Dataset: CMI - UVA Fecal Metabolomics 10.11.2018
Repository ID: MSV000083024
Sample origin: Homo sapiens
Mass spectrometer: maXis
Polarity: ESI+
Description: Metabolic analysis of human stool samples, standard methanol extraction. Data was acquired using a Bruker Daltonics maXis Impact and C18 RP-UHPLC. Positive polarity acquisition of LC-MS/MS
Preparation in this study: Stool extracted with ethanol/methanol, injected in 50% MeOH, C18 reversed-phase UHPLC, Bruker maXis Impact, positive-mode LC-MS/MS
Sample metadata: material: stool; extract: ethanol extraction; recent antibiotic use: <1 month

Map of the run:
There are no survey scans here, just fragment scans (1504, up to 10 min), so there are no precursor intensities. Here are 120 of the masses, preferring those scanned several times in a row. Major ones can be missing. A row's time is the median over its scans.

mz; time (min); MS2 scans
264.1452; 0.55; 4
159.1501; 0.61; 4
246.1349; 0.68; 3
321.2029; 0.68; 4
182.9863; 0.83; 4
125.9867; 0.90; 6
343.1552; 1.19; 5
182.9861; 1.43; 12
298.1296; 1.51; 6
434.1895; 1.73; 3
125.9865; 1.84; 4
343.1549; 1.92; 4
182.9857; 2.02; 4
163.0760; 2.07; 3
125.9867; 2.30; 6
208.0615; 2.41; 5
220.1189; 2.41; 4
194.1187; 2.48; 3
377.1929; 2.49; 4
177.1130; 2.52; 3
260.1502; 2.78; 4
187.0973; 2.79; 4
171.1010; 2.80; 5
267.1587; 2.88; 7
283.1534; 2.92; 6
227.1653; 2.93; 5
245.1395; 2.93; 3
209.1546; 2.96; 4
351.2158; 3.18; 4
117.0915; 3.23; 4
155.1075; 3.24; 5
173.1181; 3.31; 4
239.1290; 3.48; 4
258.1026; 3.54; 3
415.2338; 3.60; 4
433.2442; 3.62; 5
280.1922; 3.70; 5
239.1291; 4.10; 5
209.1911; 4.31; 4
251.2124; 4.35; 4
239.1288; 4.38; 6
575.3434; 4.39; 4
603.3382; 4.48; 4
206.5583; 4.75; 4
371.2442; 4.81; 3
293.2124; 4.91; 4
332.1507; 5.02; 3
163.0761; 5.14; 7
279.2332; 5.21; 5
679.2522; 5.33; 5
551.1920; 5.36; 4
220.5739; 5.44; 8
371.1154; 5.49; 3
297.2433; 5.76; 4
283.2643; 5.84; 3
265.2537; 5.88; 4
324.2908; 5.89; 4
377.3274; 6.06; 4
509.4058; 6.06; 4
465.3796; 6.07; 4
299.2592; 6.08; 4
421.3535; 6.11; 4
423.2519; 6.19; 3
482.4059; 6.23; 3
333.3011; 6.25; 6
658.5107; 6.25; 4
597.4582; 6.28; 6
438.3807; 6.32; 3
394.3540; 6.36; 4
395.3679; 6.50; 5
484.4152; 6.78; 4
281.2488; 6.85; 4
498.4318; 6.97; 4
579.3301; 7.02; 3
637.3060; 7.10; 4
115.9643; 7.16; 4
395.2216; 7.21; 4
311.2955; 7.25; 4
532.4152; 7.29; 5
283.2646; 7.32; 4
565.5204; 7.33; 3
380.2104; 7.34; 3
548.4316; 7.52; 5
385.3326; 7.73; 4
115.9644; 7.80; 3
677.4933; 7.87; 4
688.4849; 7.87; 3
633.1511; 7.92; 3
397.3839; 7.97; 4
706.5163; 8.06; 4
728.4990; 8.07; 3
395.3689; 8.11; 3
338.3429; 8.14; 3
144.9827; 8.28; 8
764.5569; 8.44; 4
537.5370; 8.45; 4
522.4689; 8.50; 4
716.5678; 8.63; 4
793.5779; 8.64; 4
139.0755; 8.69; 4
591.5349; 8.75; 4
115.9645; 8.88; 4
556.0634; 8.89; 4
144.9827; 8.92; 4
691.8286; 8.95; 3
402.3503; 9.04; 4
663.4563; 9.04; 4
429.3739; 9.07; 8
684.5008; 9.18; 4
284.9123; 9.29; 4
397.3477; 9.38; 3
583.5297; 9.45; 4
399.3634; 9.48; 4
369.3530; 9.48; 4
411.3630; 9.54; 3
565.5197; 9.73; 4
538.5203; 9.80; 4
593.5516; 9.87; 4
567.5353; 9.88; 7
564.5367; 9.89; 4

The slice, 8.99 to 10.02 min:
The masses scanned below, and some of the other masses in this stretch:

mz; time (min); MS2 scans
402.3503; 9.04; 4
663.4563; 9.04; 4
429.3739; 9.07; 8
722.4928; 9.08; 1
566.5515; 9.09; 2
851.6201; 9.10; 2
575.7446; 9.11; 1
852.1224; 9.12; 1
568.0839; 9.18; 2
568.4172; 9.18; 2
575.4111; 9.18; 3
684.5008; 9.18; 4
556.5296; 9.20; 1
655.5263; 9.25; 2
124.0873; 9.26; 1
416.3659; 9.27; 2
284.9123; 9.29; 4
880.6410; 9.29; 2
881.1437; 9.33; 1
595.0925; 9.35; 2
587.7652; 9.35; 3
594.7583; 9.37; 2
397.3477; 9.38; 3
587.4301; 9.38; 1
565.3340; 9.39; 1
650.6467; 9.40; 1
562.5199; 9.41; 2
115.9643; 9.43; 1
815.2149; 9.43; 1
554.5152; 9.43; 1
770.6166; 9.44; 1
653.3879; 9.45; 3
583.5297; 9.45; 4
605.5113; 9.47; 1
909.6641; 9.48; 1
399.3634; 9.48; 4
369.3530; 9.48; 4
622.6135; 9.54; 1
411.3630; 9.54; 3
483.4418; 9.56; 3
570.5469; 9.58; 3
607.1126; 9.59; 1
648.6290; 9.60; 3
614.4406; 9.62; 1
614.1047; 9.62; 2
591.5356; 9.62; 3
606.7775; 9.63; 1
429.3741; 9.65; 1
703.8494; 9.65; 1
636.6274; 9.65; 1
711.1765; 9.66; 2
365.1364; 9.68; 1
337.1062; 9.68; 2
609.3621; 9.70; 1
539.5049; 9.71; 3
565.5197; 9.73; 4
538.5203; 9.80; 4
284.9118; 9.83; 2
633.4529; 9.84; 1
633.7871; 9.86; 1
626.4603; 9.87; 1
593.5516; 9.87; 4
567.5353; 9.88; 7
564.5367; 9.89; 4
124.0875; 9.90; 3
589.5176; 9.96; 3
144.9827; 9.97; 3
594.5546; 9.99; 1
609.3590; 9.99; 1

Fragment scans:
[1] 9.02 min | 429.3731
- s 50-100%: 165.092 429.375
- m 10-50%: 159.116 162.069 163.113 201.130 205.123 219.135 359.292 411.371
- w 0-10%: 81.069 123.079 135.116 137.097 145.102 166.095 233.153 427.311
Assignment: Composition C29H49O2+; not identified further.
Peak formulas, by exact mass:
135.116 C10H15+
137.097 C9H13O+
145.102 C11H13+
159.116 C12H15+
162.069 C10H10O2+•
165.092 C10H13O2+
205.123 C13H17O2+
233.153 C15H21O2+
429.375 precursor

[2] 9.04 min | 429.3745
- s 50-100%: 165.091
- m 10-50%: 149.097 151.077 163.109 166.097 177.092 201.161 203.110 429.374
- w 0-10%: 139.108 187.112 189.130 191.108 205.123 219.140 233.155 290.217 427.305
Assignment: Composition C29H49O2+; not identified further.
Peak formulas, by exact mass:
149.097 C10H13O+
165.091 C10H13O2+
177.092 C11H13O2+
187.112 C13H15O+
191.108 C12H15O2+
205.123 C13H17O2+
219.140 C14H19O2+
233.155 C15H21O2+
429.374 precursor

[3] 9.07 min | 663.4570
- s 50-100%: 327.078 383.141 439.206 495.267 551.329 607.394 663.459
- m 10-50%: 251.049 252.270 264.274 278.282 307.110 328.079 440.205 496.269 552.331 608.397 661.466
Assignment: Level 3: C42H63O4P | [M+H]+ | Tris(2,4-di-tert-butylphenyl)phosphate or isomer | CC(C)(C)c1ccc(OP(=O)(Oc2ccc(C(C)(C)C)cc2C(C)(C)C)Oc2ccc(C(C)(C)C)cc2C(C)(C)C)c(C(C)(C)C)c1. Class: Organic acids and derivatives / Organic phosphoric acids and derivatives.
Peak formulas, by exact mass:
327.078 C18H16O4P+
383.141 C22H24O4P+
439.206 C26H32O4P+
495.267 C30H40O4P+
551.329 C34H48O4P+
607.394 C38H56O4P+
608.397 C38H57O4P+•
663.459 precursor

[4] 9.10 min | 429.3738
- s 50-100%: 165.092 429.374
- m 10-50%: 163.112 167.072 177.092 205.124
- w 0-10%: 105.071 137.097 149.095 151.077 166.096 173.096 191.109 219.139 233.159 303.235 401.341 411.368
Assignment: Composition C29H49O2+; not identified further. Class: Prenol lipids.
Peak formulas, by exact mass:
105.071 C8H9+
137.097 C9H13O+
151.077 C9H11O2+
163.112 C11H15O+
165.092 C10H13O2+
173.096 C12H13O+
177.092 C11H13O2+
219.139 C14H19O2+
401.341 C27H45O2+
429.374 precursor
Structure candidates for C29H48O2 [M+H]+, most likely first:
Cc1c(C)c2c(c(C)c1O)CCC(C)(C=CCC(C)CCCC(C)CCCC(C)C)O2 0.26
something else 0.74

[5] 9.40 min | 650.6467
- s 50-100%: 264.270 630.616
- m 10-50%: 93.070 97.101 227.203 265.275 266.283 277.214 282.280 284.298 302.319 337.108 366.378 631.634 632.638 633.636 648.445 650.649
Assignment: The fragments point to ceramide: Cer 18:1;O2/24:0, C42H83NO3, [M+H]+.
Peak formulas, by exact mass:
93.070 C7H9+
97.101 C7H13+
264.270 C18H34N+
282.280 C18H36NO+
632.638 C42H82NO2+
650.649 precursor

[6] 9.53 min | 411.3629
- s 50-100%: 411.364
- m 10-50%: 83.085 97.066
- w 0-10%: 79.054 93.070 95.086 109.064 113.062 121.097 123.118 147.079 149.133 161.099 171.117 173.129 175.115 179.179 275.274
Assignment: Tentative composition C29H47O+.
Peak formulas, by exact mass:
79.054 C6H7+
83.085 C6H11+
93.070 C7H9+
95.086 C7H11+
123.118 C9H15+
149.133 C11H17+
171.117 C13H15+
179.179 C13H23+
275.274 C20H35+
411.364 precursor
Structure candidates for C29H46O [M+H]+, most likely first:
Stigmasta-4,22-dien-3-one, CCC(C=CC(C)C1CCC2C3CCC4=CC(=O)CCC4(C)C3CCC12C)C(C)C 0.21
4alpha-methyl-5alpha-ergosta-8,14,24(28)-trien-3beta-ol, C=C(CCC(C)C1CC=C2C3=C(CCC21C)C1(C)CCC(O)C(C)C1CC3)C(C)C 0.08
C=C(C)C(C)(C)CCC(C)C1CCC2C3CCC4=CC(=O)CCC4(C)C3CCC12C 0.04
something else 0.67

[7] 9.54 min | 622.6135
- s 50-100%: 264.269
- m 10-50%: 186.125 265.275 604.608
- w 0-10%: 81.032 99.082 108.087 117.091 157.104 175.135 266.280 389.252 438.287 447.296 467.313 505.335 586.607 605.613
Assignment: C40H80NO3+; most likely C40H79NO3 as [M+H]+. No structure assigned. Class: Sphingolipids.
Peak formulas, by exact mass:
117.091 C6H13O2+
264.269 C18H34N+
604.608 C40H78NO2+

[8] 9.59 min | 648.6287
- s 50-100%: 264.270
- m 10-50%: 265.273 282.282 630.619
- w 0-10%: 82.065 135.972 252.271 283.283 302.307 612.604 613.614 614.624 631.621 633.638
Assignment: Fragments are those of a ceramide. Mass fits Cer 18:1;O2/24:1, C42H81NO3, as [M+H]+.
Peak formulas, by exact mass:
252.271 C17H34N+
264.270 C18H34N+
630.619 C42H80NO2+

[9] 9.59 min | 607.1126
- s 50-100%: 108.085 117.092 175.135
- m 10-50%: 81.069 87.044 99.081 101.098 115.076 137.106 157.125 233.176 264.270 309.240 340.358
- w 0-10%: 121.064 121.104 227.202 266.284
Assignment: Low-mass fragments fit 115.076 C6H11O2+, 87.044 C4H7O2+.

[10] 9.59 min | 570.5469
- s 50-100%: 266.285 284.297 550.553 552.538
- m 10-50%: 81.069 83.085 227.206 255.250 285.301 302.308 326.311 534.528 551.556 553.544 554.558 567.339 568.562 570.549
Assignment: Composition C35H72NO4+; not identified further. Class: Sphingolipids.
Peak formulas, by exact mass:
81.069 C6H9+
266.285 C18H36N+
284.297 C18H38NO+
534.528 C35H68NO2+
552.538 C35H70NO3+
570.549 precursor

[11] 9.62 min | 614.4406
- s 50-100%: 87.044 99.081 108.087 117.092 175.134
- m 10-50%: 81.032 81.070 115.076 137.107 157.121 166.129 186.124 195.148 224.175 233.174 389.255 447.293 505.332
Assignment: Low-mass fragments fit 137.107 C8H13N2+, 115.076 C6H11O2+, 87.044 C4H7O2+, 81.070 C6H9+.

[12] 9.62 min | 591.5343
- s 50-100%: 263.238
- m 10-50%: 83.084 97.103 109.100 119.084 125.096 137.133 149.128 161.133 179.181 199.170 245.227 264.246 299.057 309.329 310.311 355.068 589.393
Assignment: Tentative composition C38H71O4+.

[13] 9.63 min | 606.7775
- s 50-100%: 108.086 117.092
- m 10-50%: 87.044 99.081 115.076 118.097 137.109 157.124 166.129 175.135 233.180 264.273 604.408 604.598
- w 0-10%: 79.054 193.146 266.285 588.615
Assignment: Low-mass fragments fit 137.109 C8H13N2+, 117.092 C6H13O2+, 115.076 C6H11O2+, 87.044 C4H7O2+, 79.054 C6H7+.

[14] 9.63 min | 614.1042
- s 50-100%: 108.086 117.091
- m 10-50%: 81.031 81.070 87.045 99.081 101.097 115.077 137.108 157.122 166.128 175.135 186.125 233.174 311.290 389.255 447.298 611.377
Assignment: Low-mass fragments fit 137.108 C8H13N2+, 115.077 C6H11O2+, 101.097 C6H13O+, 87.045 C4H7O2+, 81.070 C6H9+.

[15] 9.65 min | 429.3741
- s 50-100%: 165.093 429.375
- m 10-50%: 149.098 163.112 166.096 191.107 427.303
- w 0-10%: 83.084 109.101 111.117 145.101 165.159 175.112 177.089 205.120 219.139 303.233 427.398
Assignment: Composition C29H49O2+; not identified further. This scan alone may not settle the call. Much of the strong signal is not assigned to this ion.

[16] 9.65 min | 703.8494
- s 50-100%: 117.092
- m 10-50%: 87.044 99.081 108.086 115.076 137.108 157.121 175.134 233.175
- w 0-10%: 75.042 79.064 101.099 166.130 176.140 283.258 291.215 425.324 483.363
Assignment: Low-mass fragments fit 137.108 C8H13N2+, 117.092 C6H13O2+, 99.081 C6H11O+, 87.044 C4H7O2+.

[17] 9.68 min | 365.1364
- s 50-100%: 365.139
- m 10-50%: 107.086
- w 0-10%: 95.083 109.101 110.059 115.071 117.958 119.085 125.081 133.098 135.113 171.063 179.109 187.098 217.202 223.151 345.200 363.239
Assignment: Tentative composition C20H22NaO5+.

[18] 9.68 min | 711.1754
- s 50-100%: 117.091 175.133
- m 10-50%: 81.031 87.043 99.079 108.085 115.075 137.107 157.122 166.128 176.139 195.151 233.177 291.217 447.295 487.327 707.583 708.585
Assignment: Low-mass fragments fit 87.043 C4H7O2+.

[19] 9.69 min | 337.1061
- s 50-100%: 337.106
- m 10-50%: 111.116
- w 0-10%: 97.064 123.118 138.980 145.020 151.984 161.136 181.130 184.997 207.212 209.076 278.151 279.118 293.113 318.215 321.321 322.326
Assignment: Tentative composition C18H18NaO5+. This scan alone may not settle the call.

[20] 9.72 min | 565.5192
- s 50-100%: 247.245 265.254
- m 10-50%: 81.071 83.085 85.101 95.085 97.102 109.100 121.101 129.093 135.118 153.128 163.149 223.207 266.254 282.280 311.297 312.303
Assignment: Composition C36H69O4+; not identified further. Class: Fatty Acyls.
Peak formulas, by exact mass:
81.071 C6H9+
83.085 C6H11+
85.101 C6H13+
95.085 C7H11+
97.102 C7H13+
109.100 C8H13+
121.101 C9H13+
135.118 C10H15+
153.128 C10H17O+
163.149 C12H19+
223.207 C15H27O+
265.254 C18H33O+
311.297 C20H39O2+

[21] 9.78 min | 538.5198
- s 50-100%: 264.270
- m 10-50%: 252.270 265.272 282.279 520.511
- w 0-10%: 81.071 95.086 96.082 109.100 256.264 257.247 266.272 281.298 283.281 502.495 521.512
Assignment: Fragments are those of a ceramide. Mass fits Cer 18:1;O2/16:0, C34H67NO3, as [M+H]+.
Peak formulas, by exact mass:
95.086 C7H11+
252.270 C17H34N+
264.270 C18H34N+
282.279 C18H36NO+
520.511 C34H66NO2+

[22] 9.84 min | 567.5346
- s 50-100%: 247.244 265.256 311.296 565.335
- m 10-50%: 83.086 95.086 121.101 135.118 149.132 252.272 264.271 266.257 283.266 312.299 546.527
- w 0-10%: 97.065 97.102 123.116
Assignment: Composition C36H71O4+; not identified further.

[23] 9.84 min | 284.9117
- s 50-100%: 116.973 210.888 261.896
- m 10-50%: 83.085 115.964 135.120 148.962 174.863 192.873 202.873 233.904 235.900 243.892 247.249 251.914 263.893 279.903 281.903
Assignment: Likely inorganic or metal-containing ion. This scan alone may not settle the call.

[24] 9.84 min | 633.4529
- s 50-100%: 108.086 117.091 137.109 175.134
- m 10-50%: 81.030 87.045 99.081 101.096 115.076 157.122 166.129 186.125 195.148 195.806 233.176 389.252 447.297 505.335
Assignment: Low-mass fragments fit 137.109 C8H13N2+, 115.076 C6H11O2+, 99.081 C6H11O+, 87.045 C4H7O2+.

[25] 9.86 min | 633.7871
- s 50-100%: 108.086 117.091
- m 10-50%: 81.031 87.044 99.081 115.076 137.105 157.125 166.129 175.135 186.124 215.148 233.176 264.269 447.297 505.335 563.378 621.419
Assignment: Low-mass fragments fit 99.081 C6H11O+, 87.044 C4H7O2+.

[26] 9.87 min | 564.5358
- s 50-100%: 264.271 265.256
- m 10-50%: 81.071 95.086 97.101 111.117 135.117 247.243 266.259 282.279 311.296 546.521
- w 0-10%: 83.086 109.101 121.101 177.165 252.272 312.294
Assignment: Lipid: Cer 18:1;O2/18:1 (C36H69NO3, [M+H]+).
Peak formulas, by exact mass:
81.071 C6H9+
83.086 C6H11+
95.086 C7H11+
97.101 C7H13+
109.101 C8H13+
111.117 C8H15+
121.101 C9H13+
135.117 C10H15+
177.165 C13H21+
247.243 C18H31+
264.271 C18H34N+
282.279 C18H36NO+
311.296 C20H39O2+

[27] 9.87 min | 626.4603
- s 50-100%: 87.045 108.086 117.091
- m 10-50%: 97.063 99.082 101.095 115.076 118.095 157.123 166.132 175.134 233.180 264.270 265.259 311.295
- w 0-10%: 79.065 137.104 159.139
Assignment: Low-mass fragments fit 99.082 C6H11O+, 87.045 C4H7O2+.

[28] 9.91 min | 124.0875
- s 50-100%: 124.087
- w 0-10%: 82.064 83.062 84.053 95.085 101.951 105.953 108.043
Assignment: Composition C6H10N3+; not identified further. This scan alone may not settle the call.

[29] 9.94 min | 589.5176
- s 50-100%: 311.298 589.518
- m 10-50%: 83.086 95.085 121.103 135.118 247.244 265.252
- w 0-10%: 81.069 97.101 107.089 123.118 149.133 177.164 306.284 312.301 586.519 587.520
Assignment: C36H70NaO4+; most likely C36H70O4 as [M+Na]+. No structure assigned. Class: Fatty Acyls.
Peak formulas, by exact mass:
81.069 C6H9+
83.086 C6H11+
95.085 C7H11+
97.101 C7H13+
121.103 C9H13+
123.118 C9H15+
135.118 C10H15+
149.133 C11H17+
177.164 C13H21+
247.244 C18H31+
589.518 precursor

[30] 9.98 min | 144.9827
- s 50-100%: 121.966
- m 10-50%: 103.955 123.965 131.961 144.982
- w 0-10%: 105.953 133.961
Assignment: Likely inorganic or metal-containing ion.

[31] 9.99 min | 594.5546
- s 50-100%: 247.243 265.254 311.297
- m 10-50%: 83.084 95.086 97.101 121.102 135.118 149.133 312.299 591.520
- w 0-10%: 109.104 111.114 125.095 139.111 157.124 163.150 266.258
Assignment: Composition C38H73O4+; not identified further. The selected precursor is its M+1 isotope peak.

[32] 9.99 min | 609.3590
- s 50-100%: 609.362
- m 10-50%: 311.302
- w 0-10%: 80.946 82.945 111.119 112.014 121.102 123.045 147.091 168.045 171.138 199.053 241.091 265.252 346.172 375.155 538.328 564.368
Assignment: Low-mass fragments fit 123.045 C7H7O2+, 121.102 C9H13+.

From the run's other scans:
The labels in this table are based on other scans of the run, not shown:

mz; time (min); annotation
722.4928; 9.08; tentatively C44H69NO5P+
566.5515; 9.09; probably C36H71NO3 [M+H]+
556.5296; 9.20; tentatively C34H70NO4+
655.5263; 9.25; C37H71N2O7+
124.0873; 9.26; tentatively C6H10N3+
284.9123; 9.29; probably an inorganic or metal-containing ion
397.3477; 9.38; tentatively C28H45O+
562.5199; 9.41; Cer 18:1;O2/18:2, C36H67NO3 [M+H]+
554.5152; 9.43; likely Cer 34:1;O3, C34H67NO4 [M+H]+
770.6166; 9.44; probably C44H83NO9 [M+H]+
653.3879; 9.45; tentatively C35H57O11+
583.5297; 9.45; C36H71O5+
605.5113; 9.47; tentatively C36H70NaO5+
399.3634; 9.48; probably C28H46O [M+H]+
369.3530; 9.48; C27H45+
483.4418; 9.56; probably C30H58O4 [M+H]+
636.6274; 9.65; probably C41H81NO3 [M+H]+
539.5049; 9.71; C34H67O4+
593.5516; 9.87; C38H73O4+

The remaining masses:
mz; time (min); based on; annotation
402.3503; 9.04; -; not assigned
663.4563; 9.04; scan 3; tentatively Tris(2,4-di-tert-butylphenyl)phosphate or an isomer, C42H63O4P [M+H]+, usually a lab contaminant
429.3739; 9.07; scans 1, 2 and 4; C29H49O2+
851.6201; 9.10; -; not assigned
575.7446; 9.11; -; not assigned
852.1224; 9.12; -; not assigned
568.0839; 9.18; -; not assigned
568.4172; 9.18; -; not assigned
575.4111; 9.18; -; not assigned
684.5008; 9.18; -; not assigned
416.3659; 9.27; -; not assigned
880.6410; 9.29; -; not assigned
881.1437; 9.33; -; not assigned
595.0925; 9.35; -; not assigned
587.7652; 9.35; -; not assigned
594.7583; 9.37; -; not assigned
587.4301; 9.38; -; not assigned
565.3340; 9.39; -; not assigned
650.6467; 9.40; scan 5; Cer 18:1;O2/24:0, C42H83NO3 [M+H]+
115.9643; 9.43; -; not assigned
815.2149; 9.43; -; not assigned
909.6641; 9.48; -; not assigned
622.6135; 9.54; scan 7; probably C40H79NO3 [M+H]+
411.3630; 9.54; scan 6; tentatively C29H47O+
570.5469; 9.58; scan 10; C35H72NO4+
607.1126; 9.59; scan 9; not assigned
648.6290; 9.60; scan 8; Cer 18:1;O2/24:1, C42H81NO3 [M+H]+
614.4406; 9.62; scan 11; not assigned
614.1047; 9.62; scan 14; not assigned
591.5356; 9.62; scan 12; tentatively C38H71O4+
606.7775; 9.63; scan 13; not assigned
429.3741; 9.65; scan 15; probably C29H49O2+ (the spectrum may be mixed)
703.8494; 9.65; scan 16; not assigned
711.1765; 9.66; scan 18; not assigned
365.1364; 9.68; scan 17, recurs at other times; tentatively C20H22NaO5+ (perhaps background, or a peak's tail)
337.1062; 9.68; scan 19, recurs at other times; tentatively C18H18NaO5+ (perhaps background, or a peak's tail)
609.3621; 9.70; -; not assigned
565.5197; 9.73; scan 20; C36H69O4+
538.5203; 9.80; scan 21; Cer 18:1;O2/16:0, C34H67NO3 [M+H]+
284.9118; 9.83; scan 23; probably an inorganic or metal-containing ion
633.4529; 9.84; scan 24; not assigned
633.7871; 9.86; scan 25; not assigned
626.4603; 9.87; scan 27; not assigned
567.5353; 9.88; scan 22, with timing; probably [M+H]+ of the molecule that gives 589.5176 (C36H70O4)
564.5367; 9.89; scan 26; Cer 18:1;O2/18:1, C36H69NO3 [M+H]+
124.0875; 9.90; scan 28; probably C6H10N3+
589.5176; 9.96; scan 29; probably C36H70O4 [M+Na]+
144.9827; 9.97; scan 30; probably an inorganic or metal-containing ion
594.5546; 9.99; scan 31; perhaps an isotope peak of C38H73O4+
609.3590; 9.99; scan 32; not assigned

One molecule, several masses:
- At 9.96 min, 2 masses probably come from one molecule, C36H70O4: 589.5176 [M+Na]+ and 567.5353 [M+H]+.